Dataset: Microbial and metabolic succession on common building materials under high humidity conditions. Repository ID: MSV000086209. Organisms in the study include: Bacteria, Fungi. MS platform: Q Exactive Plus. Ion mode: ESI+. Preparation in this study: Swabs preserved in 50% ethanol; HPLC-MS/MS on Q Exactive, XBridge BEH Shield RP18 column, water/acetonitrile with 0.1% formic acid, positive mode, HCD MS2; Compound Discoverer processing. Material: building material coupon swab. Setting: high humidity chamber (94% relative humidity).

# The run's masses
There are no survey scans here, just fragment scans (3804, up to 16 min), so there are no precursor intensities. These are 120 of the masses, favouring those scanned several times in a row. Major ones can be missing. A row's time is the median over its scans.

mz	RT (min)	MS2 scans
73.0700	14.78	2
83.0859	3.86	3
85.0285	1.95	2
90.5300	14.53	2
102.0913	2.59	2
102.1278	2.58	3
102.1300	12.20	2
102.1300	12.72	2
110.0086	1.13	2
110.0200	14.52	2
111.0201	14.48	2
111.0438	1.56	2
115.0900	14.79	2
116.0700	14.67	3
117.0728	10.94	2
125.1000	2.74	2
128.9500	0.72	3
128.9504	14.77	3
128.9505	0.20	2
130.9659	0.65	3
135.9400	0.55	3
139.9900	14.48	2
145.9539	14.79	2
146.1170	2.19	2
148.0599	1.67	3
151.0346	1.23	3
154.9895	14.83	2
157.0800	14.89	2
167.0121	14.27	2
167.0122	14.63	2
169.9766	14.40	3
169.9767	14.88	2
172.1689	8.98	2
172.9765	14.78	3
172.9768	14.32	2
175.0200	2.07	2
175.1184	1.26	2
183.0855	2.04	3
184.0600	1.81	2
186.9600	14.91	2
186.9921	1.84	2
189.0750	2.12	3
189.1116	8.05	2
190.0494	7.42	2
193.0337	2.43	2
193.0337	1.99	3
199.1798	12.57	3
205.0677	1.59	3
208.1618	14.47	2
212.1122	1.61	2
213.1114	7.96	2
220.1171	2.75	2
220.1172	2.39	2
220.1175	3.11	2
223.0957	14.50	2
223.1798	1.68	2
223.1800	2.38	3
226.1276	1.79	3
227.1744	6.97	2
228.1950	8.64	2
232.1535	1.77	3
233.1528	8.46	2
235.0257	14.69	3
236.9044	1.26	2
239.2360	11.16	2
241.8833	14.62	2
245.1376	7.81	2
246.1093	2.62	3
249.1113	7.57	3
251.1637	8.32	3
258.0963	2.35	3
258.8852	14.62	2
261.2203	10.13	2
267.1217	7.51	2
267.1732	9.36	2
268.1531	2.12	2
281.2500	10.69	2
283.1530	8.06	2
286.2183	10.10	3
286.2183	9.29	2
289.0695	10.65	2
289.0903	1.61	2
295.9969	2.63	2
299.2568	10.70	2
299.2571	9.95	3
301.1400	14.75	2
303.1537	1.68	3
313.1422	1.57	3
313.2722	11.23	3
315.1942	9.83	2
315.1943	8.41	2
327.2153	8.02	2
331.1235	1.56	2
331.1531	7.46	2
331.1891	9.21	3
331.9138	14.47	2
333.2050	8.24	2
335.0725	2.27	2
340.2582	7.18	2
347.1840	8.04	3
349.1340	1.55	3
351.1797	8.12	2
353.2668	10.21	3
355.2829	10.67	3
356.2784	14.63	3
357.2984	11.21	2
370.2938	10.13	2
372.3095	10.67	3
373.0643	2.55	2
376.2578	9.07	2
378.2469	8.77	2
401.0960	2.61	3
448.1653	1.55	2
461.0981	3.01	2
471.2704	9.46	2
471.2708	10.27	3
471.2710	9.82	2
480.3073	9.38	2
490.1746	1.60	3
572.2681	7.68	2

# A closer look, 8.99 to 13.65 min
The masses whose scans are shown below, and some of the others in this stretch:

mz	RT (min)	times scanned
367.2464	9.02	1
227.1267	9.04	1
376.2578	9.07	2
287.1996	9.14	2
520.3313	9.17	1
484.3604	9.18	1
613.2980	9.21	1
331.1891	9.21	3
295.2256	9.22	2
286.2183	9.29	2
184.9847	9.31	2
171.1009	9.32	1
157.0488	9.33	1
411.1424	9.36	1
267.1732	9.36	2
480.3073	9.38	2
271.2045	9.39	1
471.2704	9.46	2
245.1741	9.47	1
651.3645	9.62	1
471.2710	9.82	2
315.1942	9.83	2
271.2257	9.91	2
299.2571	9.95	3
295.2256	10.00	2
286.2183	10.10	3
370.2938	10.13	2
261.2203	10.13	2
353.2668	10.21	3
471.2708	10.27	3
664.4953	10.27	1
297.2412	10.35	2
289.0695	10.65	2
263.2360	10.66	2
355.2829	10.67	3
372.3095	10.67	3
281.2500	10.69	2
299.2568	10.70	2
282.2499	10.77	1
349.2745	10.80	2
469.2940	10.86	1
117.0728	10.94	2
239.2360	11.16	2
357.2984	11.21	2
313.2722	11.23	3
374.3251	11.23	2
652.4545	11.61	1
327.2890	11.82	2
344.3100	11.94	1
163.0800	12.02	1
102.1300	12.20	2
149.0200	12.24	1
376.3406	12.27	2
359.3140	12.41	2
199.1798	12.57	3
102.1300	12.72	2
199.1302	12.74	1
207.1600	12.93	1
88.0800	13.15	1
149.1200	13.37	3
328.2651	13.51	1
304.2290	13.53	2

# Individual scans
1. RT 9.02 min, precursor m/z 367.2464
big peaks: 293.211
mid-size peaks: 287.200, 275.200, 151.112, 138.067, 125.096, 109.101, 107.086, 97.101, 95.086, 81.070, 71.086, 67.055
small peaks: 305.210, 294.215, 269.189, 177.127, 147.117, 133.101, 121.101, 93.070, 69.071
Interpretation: Ion formula C21H35O5+; adduct and structure open. A better scan would help confirm this.
Fragment ions: 67.055: C5H7+ | 69.071: C5H9+ | 71.086: C5H11+ | 81.070: C6H9+ | 93.070: C7H9+ | 95.086: C7H11+ | 97.101: C7H13+ | 107.086: C8H11+ | 109.101: C8H13+ | 121.101: C9H13+ | 125.096: C8H13O+ | 133.101: C10H13+ | 138.067: C8H10O2+• | 147.117: C11H15+ | 151.112: C10H15O+ | 177.127: C12H17O+ loss of C9H18O4 | 269.189: C19H25O+ | 275.200: C18H27O2+ loss of C3H8O3 | 287.200: C19H27O2+ | 293.211: C18H29O3+ loss of C3H6O2 | 305.210: C19H29O3+ loss of C2H6O2

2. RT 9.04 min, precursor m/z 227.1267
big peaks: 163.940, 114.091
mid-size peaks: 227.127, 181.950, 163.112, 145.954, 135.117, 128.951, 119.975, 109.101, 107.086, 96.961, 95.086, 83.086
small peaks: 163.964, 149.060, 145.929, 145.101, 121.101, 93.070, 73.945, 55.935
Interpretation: Ion formula probably C12H19O4+. Some main peaks are unassigned, so the spectrum may be mixed.

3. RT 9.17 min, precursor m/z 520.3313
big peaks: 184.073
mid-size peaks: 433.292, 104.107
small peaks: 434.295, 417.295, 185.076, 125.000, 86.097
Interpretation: Fragments with one fitting formula: 104.107 C5H14NO+, 86.097 C5H12N+.

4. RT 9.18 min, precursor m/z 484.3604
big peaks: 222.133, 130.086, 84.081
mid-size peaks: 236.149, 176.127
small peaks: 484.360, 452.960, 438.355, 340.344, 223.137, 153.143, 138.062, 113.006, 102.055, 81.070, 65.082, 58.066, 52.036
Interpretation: Ion C27H50NO6+, likely [M+H]+ of C27H49NO6; structure open.
Fragment ions: 81.070: C6H9+ | 84.081: C5H10N+ | 102.055: C4H8NO2+ | 130.086: C6H12NO2+ | 176.127: C8H18NO3+ | 222.133: C9H20NO5+ | 236.149: C10H22NO5+ | 438.355: C26H48NO4+ loss of CH2O2 | 484.360: precursor

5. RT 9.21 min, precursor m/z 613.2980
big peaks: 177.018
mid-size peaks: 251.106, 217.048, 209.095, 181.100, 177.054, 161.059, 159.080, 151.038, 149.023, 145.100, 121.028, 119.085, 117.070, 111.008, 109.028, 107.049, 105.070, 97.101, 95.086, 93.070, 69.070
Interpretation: Ion formula probably C34H45O10+.
Fragment ions: 69.070: C5H9+ | 93.070: C7H9+ | 95.086: C7H11+ | 97.101: C7H13+ | 105.070: C8H9+ | 107.049: C7H7O+ | 109.028: C6H5O2+ | 111.008: C5H3O3+ | 117.070: C9H9+ | 119.085: C9H11+ | 121.028: C7H5O2+ | 145.100: C11H13+ | 149.023: C8H5O3+ | 151.038: C8H7O3+ | 159.080: C11H11O+ | 161.059: C10H9O2+ | 177.018: C9H5O4+ | 177.054: C10H9O3+ | 181.100: C14H13+ | 209.095: C15H13O+ | 217.048: C12H9O4+ | 251.106: C17H15O2+

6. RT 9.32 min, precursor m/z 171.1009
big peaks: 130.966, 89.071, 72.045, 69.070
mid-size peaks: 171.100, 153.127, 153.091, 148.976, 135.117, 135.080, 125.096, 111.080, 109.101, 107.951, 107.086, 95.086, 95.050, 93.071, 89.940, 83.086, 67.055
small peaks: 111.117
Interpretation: Ion formula probably C9H15O3+. May be an in-source fragment.
Fragment ions: 67.055: C5H7+ loss of C4H8O3 | 69.070: C5H9+ loss of C4H6O3 | 83.086: C6H11+ loss of C3H4O3 | 93.071: C7H9+ loss of C2H6O3 | 95.050: C6H7O+ loss of C3H8O2 | 95.086: C7H11+ loss of C2H4O3 | 107.086: C8H11+ loss of CH2O2 + H2O | 109.101: C8H13+ loss of CH2O3 | 111.080: C7H11O+ loss of C2H4O2 | 125.096: C8H13O+ loss of CH2O2 | 135.080: C9H11O+ loss of 2 H2O | 153.091: C9H13O2+ loss of H2O | 171.100: precursor

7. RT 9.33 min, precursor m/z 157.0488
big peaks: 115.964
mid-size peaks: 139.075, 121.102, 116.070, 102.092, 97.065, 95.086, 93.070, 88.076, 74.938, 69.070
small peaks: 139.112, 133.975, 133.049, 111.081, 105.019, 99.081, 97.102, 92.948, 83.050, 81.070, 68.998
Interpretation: Ion formula probably C7H9O4+. The call may need more than this one scan. Some main peaks are unassigned, so the spectrum may be mixed.

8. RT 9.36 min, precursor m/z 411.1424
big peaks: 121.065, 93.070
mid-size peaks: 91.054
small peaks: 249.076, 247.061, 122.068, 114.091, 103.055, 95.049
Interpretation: [M+H]+ of C23H22O7; best candidate, uncertain: Epicocconone, CC=CC=CC=CC(=O)C=C(O)C1=C2C=C3CC(CO)OC=C3C(=O)C2(C)OC1=O.
Fragment ions: 91.054: C7H7+ | 93.070: C7H9+ | 95.049: C6H7O+ | 121.065: C8H9O+ | 249.076: C13H13O5+ loss of C10H10O2
Structure candidates for C23H22O7 [M+H]+, most likely first: Epicocconone, CC=CC=CC=CC(=O)C=C(O)C1=C2C=C3CC(CO)OC=C3C(=O)C2(C)OC1=O, p=0.66 | something else, p=0.34

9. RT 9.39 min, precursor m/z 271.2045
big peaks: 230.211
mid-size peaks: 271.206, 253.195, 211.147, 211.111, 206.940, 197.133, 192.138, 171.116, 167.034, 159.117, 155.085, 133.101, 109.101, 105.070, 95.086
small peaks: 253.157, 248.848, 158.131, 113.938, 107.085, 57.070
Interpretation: Ion formula C19H27O+; adduct and structure open.

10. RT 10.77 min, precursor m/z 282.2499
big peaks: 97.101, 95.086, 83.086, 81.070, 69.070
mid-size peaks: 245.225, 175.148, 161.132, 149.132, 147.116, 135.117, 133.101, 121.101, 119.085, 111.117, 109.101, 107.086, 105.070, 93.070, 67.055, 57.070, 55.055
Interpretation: Ion formula C18H33O2+; adduct and structure open. Class: Fatty Acyls. The selected precursor is its M+1 isotope peak.

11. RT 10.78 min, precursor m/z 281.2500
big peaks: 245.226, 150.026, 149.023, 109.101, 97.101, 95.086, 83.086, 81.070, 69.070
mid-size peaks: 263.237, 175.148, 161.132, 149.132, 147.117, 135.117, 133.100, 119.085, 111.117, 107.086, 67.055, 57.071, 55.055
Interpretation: Fragments with one fitting formula: 81.070 C6H9+, 69.070 C5H9+, 67.055 C5H7+, 57.071 C4H9+, 55.055 C4H7+.

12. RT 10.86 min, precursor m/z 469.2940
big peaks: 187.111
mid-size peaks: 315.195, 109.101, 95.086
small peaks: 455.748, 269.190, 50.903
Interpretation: Ion formula probably C29H41O5+.
Fragment ions: 95.086: C7H11+ | 109.101: C8H13+ | 187.111: C13H15O+ | 269.190: C19H25O+ | 315.195: C20H27O3+ loss of C9H14O2

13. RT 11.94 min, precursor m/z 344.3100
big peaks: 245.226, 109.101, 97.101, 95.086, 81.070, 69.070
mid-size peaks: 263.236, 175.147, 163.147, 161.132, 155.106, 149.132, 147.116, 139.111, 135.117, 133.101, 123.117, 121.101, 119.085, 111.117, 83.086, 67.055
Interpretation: Fragments with one fitting formula: 135.117 C10H15+, 133.101 C10H13+, 123.117 C9H15+, 121.101 C9H13+, 119.085 C9H11+, 111.117 C8H15+, 109.101 C8H13+, 97.101 C7H13+, 95.086 C7H11+, 83.086 C6H11+, 81.070 C6H9+, 69.070 C5H9+, 67.055 C5H7+.

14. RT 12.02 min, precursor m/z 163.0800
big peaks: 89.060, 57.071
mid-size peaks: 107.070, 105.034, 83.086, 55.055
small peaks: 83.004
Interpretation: Fragments with one fitting formula: 89.060 C4H9O2+, 83.086 C6H11+, 57.071 C4H9+, 55.055 C4H7+.

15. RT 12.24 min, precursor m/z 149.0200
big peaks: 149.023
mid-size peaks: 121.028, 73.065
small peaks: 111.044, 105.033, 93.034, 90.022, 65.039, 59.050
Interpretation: Ion formula C8H5O3+; adduct and structure open.

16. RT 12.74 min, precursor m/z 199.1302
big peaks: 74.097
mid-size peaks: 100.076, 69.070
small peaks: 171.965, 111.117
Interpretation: No annotation.

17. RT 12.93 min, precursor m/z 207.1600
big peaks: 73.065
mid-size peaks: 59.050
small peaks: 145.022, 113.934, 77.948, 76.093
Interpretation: Fragments with one fitting formula: 73.065 C4H9O+, 59.050 C3H7O+.

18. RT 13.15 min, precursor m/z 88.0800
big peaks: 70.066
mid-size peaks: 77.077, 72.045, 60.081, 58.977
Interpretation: No confident match or formula.

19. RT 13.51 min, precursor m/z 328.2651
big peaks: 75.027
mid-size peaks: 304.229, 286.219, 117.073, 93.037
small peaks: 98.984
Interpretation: Precursor loses C3H6 to 286.219. Formula candidates: C19H38NOS+, score 0.34.

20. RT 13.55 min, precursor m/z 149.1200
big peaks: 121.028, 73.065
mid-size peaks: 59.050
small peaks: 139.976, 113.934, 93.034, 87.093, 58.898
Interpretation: Unknown.

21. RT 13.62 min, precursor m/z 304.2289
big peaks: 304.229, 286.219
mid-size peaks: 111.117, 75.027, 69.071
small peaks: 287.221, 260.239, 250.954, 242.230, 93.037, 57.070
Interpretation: Precursor loses H2O to 286.219. Fragments with one fitting formula: 111.117 C8H15+, 69.071 C5H9+. Formula candidates: C16H34NO2S+, score 0.46.

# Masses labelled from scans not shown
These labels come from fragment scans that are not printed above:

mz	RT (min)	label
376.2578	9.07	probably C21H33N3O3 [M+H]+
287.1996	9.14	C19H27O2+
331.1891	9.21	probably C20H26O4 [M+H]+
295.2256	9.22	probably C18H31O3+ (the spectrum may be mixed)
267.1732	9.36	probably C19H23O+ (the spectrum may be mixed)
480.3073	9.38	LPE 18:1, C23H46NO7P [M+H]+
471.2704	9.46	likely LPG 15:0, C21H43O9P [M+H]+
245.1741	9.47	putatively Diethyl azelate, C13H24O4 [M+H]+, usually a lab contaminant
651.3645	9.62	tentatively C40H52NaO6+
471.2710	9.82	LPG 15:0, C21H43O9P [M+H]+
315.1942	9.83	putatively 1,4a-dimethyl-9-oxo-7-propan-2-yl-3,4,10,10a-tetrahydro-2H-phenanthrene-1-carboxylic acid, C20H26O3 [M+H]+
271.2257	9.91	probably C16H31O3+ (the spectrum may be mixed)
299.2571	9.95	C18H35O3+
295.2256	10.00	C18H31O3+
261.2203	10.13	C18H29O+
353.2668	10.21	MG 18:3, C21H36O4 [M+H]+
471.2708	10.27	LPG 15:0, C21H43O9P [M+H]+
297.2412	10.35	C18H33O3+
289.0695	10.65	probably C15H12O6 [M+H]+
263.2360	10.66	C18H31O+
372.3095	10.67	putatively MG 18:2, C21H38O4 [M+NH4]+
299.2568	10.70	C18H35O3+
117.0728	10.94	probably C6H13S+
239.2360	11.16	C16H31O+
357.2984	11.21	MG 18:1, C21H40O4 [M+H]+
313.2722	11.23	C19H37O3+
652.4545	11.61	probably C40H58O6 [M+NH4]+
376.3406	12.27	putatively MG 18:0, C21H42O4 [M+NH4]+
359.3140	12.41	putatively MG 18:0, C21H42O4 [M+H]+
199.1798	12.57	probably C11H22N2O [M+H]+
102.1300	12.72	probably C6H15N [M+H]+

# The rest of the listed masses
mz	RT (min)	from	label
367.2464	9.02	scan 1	probably C21H35O5+
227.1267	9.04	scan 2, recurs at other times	tentatively C12H19O4+ (the spectrum may be mixed) (perhaps background, or a peak's tail)
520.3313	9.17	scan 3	unassigned
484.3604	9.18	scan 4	probably C27H49NO6 [M+H]+
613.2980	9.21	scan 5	tentatively C34H45O10+
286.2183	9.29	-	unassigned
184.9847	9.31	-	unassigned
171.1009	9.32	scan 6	tentatively C9H15O3+
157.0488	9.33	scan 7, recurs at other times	tentatively C7H9O4+ (the spectrum may be mixed) (perhaps background, or a peak's tail)
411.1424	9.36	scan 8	tentatively Epicocconone, C23H22O7 [M+H]+
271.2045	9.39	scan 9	probably C19H27O+
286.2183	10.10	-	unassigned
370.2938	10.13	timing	probably [M+NH4]+ of the molecule that gives 353.2668 (MG 18:3)
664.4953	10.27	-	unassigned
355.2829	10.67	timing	probably [M+H]+ of the molecule that gives 372.3095 (putatively MG 18:2)
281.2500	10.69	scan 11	unassigned
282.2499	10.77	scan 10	perhaps an isotope peak of C18H33O2+
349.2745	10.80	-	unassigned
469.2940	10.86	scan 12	tentatively C29H41O5+
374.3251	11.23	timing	probably [M+NH4]+ of the molecule that gives 357.2984 (MG 18:1)
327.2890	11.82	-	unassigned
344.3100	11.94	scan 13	unassigned
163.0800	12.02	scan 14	unassigned
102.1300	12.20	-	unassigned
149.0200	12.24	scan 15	probably C8H5O3+
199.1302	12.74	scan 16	unassigned
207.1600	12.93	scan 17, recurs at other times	unassigned (perhaps background, or a peak's tail)
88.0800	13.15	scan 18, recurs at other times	unassigned (perhaps background, or a peak's tail)
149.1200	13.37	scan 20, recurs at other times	unassigned (perhaps background, or a peak's tail)
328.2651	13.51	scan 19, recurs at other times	unassigned (perhaps background, or a peak's tail)
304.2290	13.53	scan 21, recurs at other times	unassigned (perhaps background, or a peak's tail)

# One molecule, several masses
- At 10.21 min, 2 masses probably come from one molecule, MG 18:3 (C21H36O4): 353.2668 [M+H]+ and 370.2938 [M+NH4]+.
- At 10.67 min, 2 masses probably come from one molecule, putatively MG 18:2 (C21H38O4): 372.3095 [M+NH4]+ and 355.2829 [M+H]+.
- At 11.21 min, 2 masses probably come from one molecule, MG 18:1 (C21H40O4): 357.2984 [M+H]+ and 374.3251 [M+NH4]+.